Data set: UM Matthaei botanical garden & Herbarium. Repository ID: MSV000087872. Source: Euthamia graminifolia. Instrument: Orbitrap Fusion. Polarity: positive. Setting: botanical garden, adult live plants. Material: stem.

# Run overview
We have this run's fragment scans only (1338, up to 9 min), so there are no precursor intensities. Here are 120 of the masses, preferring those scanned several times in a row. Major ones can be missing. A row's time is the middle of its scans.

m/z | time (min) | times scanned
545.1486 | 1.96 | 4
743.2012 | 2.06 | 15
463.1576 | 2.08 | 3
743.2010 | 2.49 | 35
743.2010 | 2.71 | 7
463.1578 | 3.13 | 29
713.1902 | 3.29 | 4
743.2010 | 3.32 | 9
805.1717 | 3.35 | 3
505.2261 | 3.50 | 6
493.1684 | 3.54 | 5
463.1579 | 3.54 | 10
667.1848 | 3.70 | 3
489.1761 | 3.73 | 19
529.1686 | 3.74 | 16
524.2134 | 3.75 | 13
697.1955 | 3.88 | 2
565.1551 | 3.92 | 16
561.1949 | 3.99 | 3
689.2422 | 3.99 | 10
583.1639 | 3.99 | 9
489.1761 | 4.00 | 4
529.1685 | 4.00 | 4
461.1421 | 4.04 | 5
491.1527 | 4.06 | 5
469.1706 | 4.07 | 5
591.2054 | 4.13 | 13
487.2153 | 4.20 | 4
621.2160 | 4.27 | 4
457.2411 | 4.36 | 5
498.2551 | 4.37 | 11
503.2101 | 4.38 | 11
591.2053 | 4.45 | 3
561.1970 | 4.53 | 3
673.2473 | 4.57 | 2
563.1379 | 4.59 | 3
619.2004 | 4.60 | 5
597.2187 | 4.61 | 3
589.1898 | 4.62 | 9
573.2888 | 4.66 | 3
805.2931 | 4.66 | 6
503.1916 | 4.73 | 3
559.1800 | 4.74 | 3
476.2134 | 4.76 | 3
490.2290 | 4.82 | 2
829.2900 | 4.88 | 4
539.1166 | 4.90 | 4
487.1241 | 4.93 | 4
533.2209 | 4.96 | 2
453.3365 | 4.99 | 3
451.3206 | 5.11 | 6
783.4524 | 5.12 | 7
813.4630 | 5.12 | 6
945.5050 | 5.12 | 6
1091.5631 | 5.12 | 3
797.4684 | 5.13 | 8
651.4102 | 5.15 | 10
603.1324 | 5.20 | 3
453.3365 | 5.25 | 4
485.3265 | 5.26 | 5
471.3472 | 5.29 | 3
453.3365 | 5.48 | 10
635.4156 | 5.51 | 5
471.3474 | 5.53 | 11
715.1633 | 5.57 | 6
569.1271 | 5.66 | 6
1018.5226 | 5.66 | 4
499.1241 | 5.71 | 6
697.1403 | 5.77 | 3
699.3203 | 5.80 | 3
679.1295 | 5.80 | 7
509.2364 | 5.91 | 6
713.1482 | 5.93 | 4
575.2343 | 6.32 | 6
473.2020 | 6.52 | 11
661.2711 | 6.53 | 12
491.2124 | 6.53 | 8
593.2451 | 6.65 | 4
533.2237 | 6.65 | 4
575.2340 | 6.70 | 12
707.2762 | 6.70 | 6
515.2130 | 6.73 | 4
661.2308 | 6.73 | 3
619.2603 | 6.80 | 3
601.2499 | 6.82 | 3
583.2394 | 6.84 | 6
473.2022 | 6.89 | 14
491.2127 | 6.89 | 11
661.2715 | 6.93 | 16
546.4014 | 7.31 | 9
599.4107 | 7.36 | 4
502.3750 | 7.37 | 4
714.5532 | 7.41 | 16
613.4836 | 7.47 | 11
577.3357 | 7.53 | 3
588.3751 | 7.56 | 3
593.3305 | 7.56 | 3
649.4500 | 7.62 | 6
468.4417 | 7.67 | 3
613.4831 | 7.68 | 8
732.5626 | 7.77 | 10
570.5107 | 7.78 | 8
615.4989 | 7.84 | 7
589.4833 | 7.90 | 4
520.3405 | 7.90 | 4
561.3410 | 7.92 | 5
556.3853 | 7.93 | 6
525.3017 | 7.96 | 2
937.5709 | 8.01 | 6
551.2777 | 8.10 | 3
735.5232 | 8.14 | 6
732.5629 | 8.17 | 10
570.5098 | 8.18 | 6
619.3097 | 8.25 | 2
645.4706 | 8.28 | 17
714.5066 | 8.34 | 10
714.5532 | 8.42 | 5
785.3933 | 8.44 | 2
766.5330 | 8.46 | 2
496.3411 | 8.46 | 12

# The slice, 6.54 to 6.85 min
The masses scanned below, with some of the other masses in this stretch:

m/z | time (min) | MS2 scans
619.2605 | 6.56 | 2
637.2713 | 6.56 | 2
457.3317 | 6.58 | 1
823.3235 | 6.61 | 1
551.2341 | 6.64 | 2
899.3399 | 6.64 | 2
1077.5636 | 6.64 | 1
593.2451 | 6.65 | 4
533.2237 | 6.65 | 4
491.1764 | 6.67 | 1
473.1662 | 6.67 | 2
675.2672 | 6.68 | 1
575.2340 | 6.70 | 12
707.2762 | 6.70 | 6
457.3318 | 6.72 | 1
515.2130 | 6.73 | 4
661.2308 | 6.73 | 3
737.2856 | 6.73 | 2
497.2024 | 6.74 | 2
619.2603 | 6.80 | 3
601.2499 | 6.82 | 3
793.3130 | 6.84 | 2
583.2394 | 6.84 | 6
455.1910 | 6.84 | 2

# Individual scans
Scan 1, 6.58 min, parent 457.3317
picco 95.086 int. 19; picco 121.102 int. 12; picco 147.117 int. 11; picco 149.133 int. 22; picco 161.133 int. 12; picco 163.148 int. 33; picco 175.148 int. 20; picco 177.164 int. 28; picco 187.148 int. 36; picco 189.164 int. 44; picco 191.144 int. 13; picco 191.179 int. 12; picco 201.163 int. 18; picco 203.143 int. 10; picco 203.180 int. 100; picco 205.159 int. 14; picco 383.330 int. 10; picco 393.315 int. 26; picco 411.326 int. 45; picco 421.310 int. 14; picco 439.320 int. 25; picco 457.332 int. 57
Assigned product ions: 411.326 C28H43O2+, 203.180 C15H23+, 189.164 C14H21+, 187.148 C14H19+, 177.164 C13H21+, 163.148 C12H19+. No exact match. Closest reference: Maslinic acid, CC1(C)CCC2(C(=O)O)CCC3(C)C(=CCC4C5(C)CC(O)C(O)C(C)(C)C5CCC43C)C2C1 ([M+H]+ 473.3625), shifted by -16.0313 (-CH4). 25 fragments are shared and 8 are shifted. Likely C29H44O4, observed as [M+H]+. The formula is firmer than the structure.

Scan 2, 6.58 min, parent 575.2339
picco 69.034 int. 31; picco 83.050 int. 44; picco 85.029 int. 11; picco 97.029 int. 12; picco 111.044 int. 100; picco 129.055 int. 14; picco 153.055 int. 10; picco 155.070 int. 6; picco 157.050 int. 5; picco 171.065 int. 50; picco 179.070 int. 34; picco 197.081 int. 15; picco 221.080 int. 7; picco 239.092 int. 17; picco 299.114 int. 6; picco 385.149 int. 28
Fragment formulas: 385.149 C18H25O9+, 179.070 C10H11O3+, 171.065 C8H11O4+, 111.044 C6H7O2+, 83.050 C5H7O+, 69.034 C4H5O+. Formula only (level 4): C26H38O14, [M+H]+.

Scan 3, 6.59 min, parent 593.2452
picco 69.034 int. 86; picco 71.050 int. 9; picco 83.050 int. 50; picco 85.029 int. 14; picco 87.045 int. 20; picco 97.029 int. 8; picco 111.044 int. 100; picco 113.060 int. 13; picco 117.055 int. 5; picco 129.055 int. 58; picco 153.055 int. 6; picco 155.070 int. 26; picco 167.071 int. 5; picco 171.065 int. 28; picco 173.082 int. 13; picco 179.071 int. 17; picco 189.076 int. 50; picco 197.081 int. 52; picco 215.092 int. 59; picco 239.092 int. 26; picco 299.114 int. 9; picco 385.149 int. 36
Assigned product ions: 215.092 C10H15O5+, 129.055 C6H9O3+, 111.044 C6H7O2+, 69.034 C4H5O+. Tentative composition C26H41O15+. Estimated probability 0.63.

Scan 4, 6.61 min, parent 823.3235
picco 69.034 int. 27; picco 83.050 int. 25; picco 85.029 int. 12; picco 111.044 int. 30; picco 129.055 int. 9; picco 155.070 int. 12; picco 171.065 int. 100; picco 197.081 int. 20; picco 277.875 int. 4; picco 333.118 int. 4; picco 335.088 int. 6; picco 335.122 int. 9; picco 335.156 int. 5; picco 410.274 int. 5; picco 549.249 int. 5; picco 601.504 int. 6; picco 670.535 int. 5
By mass alone: 171.065 C8H11O4+, 155.070 C8H11O3+, 129.055 C6H9O3+, 111.044 C6H7O2+.

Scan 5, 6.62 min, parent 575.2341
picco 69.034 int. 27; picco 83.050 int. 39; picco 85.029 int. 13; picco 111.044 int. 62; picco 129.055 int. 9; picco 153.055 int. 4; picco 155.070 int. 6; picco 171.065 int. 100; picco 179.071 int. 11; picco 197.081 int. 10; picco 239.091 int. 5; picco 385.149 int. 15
C26H39O14+ fits the precursor's mass; [M+H]+ of C26H38O14. Structure not assigned.

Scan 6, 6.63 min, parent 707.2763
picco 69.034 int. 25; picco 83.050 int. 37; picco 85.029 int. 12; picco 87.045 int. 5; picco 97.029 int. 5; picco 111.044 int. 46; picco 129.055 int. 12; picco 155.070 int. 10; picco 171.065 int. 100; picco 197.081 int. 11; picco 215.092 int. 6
Assigned product ions: 171.065 C8H11O4+, 111.044 C6H7O2+. Best formula C31H46O18 as [M+H]+; not identified further.

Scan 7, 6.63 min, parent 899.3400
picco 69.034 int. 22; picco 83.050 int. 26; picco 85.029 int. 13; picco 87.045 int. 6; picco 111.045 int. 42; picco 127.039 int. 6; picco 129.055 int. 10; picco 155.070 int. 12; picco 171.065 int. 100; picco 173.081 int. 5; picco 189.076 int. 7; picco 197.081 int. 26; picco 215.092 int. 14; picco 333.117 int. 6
By mass alone: 171.065 C8H11O4+, 155.070 C8H11O3+, 129.055 C6H9O3+, 111.045 C6H7O2+, 83.050 C5H7O+.

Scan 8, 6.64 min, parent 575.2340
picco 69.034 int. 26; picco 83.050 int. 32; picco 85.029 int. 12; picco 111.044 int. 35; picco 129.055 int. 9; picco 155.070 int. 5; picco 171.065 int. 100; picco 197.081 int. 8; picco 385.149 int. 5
Ranked ion formulas (unconfirmed): C26H39O14+, score 0.87. Top candidate: [M+H]+ of C26H38O14. Assuming C26H39O14+: peaks explained: 171.065 C8H11O4+, 129.055 C6H9O3+, 111.044 C6H7O2+, 85.029 C4H5O2+, 83.050 C5H7O+, 69.034 C4H5O+.

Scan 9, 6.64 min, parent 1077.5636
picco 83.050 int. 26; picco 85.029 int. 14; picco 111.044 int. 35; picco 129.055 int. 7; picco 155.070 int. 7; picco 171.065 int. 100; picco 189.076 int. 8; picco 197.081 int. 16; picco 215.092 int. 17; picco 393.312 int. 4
Tentative composition C56H85O20+. Estimated probability 0.79.

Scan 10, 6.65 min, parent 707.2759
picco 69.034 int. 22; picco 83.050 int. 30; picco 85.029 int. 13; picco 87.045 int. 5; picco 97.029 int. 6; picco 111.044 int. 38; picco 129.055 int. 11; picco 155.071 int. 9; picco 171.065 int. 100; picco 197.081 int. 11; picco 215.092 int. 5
Ranked ion formulas (unconfirmed): C31H47O18+, score 0.88. Top candidate: [M+H]+ of C31H46O18. Assuming C31H47O18+: fragment formulas: 171.065 C8H11O4+, 111.044 C6H7O2+, 83.050 C5H7O+.

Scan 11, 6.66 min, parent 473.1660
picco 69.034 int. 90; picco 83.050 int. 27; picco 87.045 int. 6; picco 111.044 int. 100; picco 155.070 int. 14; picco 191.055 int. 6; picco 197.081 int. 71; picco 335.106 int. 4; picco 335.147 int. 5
Tentative composition C21H29O12+. Another ion of the same compound would help confirm this. Estimated probability 0.88.

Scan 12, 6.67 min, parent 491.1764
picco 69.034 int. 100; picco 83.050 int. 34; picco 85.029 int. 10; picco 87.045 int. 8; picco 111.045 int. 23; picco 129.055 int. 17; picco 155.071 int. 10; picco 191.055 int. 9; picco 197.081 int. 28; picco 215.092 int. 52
Peaks explained: 215.092 C10H15O5+, 197.081 C10H13O4+, 83.050 C5H7O+, 69.034 C4H5O+. The ion is C21H31O13+. Estimated probability 0.91.

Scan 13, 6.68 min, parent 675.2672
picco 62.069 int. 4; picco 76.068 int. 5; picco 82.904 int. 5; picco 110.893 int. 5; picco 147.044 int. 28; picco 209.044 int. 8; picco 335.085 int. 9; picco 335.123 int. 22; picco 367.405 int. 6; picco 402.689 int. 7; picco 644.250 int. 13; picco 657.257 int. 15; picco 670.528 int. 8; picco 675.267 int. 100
Fragments: 657.257 C32H38FN4O10+, 335.123 C25H16F+, 147.044 C9H7O2+. Best formula C32H39FN4O11 as [M+H]+; not identified further.

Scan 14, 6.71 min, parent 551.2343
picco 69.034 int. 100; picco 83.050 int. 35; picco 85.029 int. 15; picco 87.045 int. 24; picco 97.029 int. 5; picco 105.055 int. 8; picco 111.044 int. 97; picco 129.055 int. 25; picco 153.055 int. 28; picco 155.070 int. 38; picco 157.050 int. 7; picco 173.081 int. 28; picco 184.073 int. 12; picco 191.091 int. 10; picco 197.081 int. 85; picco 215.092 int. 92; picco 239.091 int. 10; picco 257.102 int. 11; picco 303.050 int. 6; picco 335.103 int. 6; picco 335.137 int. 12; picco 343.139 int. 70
Fragment formulas: 111.044 C6H7O2+, 69.034 C4H5O+. C24H39O14+; most likely C24H38O14 as [M+H]+. No structure assigned. Estimated probability 0.87. Likely class: Carboxylic acids and derivatives.
Possible structures for C24H38O14 [M+H]+ (probability):
  CC(O)CC(=O)OC(C)CC(=O)OC(C)CC(=O)OC(C)CC(=O)OC(CO)CC(=O)OC(C)CC(=O)O (in silico) 0.05
  CC(=O)CC(=O)OC(C)CC(=O)OCC(OC(=O)CC(C)O)C(COC(=O)CC(C)O)OC(=O)CC(C)O 0.04
  CC(O)CC(=O)OC(C)CC(=O)OC(C)CC(=O)OC(C)CC(=O)OC(C)CC(=O)OC(CO)CC(=O)O (in silico) 0.03
  CC(=O)CC(=O)OC(C)CC(=O)OC(COC(=O)CC(C)O)C(COC(=O)CC(C)O)OC(=O)CC(C)O 0.03
  none of these 0.85

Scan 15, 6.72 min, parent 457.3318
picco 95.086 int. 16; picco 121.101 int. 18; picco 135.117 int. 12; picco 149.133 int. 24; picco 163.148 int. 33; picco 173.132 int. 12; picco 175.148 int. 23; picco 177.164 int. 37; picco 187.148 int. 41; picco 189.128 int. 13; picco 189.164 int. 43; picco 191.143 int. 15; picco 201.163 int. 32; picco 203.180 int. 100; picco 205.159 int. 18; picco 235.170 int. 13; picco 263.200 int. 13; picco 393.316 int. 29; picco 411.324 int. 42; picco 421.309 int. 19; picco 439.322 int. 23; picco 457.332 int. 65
Losses from the precursor: H2O to 439.322, CH2O2 + H2O to 393.316. Peaks explained: 203.180 C15H23+, 189.164 C14H21+, 187.148 C14H19+, 177.164 C13H21+. C29H45O4+; most likely C29H44O4 as [M+H]+. No structure assigned. Estimated probability 0.74. Likely class: Prenol lipids.

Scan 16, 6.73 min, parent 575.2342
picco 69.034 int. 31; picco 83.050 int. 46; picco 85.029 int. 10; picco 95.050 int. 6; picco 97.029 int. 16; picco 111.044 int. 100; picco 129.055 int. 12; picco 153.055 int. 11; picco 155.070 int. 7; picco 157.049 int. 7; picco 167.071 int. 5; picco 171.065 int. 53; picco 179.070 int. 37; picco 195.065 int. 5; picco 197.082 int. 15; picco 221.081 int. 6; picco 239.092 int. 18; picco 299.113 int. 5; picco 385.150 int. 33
Fragment formulas: 179.070 C10H11O3+, 171.065 C8H11O4+, 111.044 C6H7O2+, 83.050 C5H7O+. Formula C26H38O14 ([M+H]+), rings plus double bonds: 8. No structure assigned.

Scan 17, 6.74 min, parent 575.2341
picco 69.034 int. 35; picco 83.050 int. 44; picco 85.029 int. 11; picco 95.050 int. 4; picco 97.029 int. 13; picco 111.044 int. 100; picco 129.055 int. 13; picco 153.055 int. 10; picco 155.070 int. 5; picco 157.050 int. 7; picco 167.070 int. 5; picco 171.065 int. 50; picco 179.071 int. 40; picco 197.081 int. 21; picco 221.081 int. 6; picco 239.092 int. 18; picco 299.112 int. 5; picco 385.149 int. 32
Ranked ion formulas (unconfirmed): C26H39O14+, score 0.86. Top candidate: [M+H]+ of C26H38O14. Assuming C26H39O14+: fragment formulas: 171.065 C8H11O4+, 111.044 C6H7O2+.

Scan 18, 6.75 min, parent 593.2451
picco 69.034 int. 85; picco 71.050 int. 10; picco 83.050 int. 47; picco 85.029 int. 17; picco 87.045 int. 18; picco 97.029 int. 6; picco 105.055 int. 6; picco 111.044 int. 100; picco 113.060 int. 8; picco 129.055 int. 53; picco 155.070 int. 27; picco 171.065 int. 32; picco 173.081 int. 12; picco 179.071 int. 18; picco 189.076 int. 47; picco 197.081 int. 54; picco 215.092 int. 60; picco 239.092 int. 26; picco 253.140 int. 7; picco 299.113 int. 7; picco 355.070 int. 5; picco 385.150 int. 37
Peaks explained: 215.092 C10H15O5+, 197.081 C10H13O4+, 111.044 C6H7O2+, 69.034 C4H5O+. Tentative composition C26H41O15+. Estimated probability 0.63.

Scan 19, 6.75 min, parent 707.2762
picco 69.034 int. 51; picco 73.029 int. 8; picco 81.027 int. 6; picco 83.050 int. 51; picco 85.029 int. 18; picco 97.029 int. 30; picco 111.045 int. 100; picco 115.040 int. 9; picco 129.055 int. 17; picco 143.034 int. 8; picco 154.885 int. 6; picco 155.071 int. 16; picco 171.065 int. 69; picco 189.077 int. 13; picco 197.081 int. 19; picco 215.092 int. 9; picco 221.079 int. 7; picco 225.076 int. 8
By mass alone: 155.071 C8H11O3+, 129.055 C6H9O3+, 111.045 C6H7O2+, 85.029 C4H5O2+, 83.050 C5H7O+.

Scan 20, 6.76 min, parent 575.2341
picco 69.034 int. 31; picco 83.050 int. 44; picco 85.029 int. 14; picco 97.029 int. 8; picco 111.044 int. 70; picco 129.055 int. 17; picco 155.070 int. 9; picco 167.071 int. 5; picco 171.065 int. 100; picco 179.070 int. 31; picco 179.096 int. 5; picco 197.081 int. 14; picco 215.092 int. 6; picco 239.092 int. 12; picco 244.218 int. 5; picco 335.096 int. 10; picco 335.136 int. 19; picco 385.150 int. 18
By mass alone: 171.065 C8H11O4+, 129.055 C6H9O3+, 111.044 C6H7O2+, 85.029 C4H5O2+, 83.050 C5H7O+.

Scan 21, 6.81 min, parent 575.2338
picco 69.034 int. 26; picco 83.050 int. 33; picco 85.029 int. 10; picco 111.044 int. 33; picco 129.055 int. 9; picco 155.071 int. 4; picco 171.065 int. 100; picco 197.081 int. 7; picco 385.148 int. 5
Tentative composition C24H40NaO14+. Another ion of the same compound would help confirm this. Estimated probability 0.58.

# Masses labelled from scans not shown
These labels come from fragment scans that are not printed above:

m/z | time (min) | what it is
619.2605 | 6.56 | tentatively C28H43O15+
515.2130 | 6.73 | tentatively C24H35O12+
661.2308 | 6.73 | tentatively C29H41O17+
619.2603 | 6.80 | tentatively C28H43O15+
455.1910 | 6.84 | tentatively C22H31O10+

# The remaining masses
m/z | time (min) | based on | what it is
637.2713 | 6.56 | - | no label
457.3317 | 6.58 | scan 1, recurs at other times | probably C29H44O4 [M+H]+ (perhaps background, or a peak's tail)
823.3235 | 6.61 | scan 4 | no label
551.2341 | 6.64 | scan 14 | probably C24H38O14 [M+H]+
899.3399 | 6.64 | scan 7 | no label
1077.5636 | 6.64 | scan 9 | tentatively C56H85O20+
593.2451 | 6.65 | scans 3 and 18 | tentatively C26H41O15+
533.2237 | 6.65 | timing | probably [M+H-H2O]+ of the molecule that gives 551.2341 (C24H38O14)
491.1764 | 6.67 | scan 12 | C21H31O13+
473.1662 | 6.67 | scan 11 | tentatively C21H29O12+
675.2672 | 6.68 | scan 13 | probably C32H39FN4O11 [M+H]+
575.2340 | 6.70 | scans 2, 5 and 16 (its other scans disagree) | probably C26H38O14 [M+H]+
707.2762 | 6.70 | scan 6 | probably C31H46O18 [M+H]+
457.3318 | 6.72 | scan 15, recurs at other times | probably C29H44O4 [M+H]+ (perhaps background, or a peak's tail)
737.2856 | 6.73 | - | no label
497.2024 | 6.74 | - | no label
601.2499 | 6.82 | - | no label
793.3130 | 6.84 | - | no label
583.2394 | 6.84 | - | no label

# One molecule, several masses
- At 6.64 min, 2 masses probably come from one molecule, C24H38O14: 551.2341 [M+H]+ and 533.2237 [M+H-H2O]+.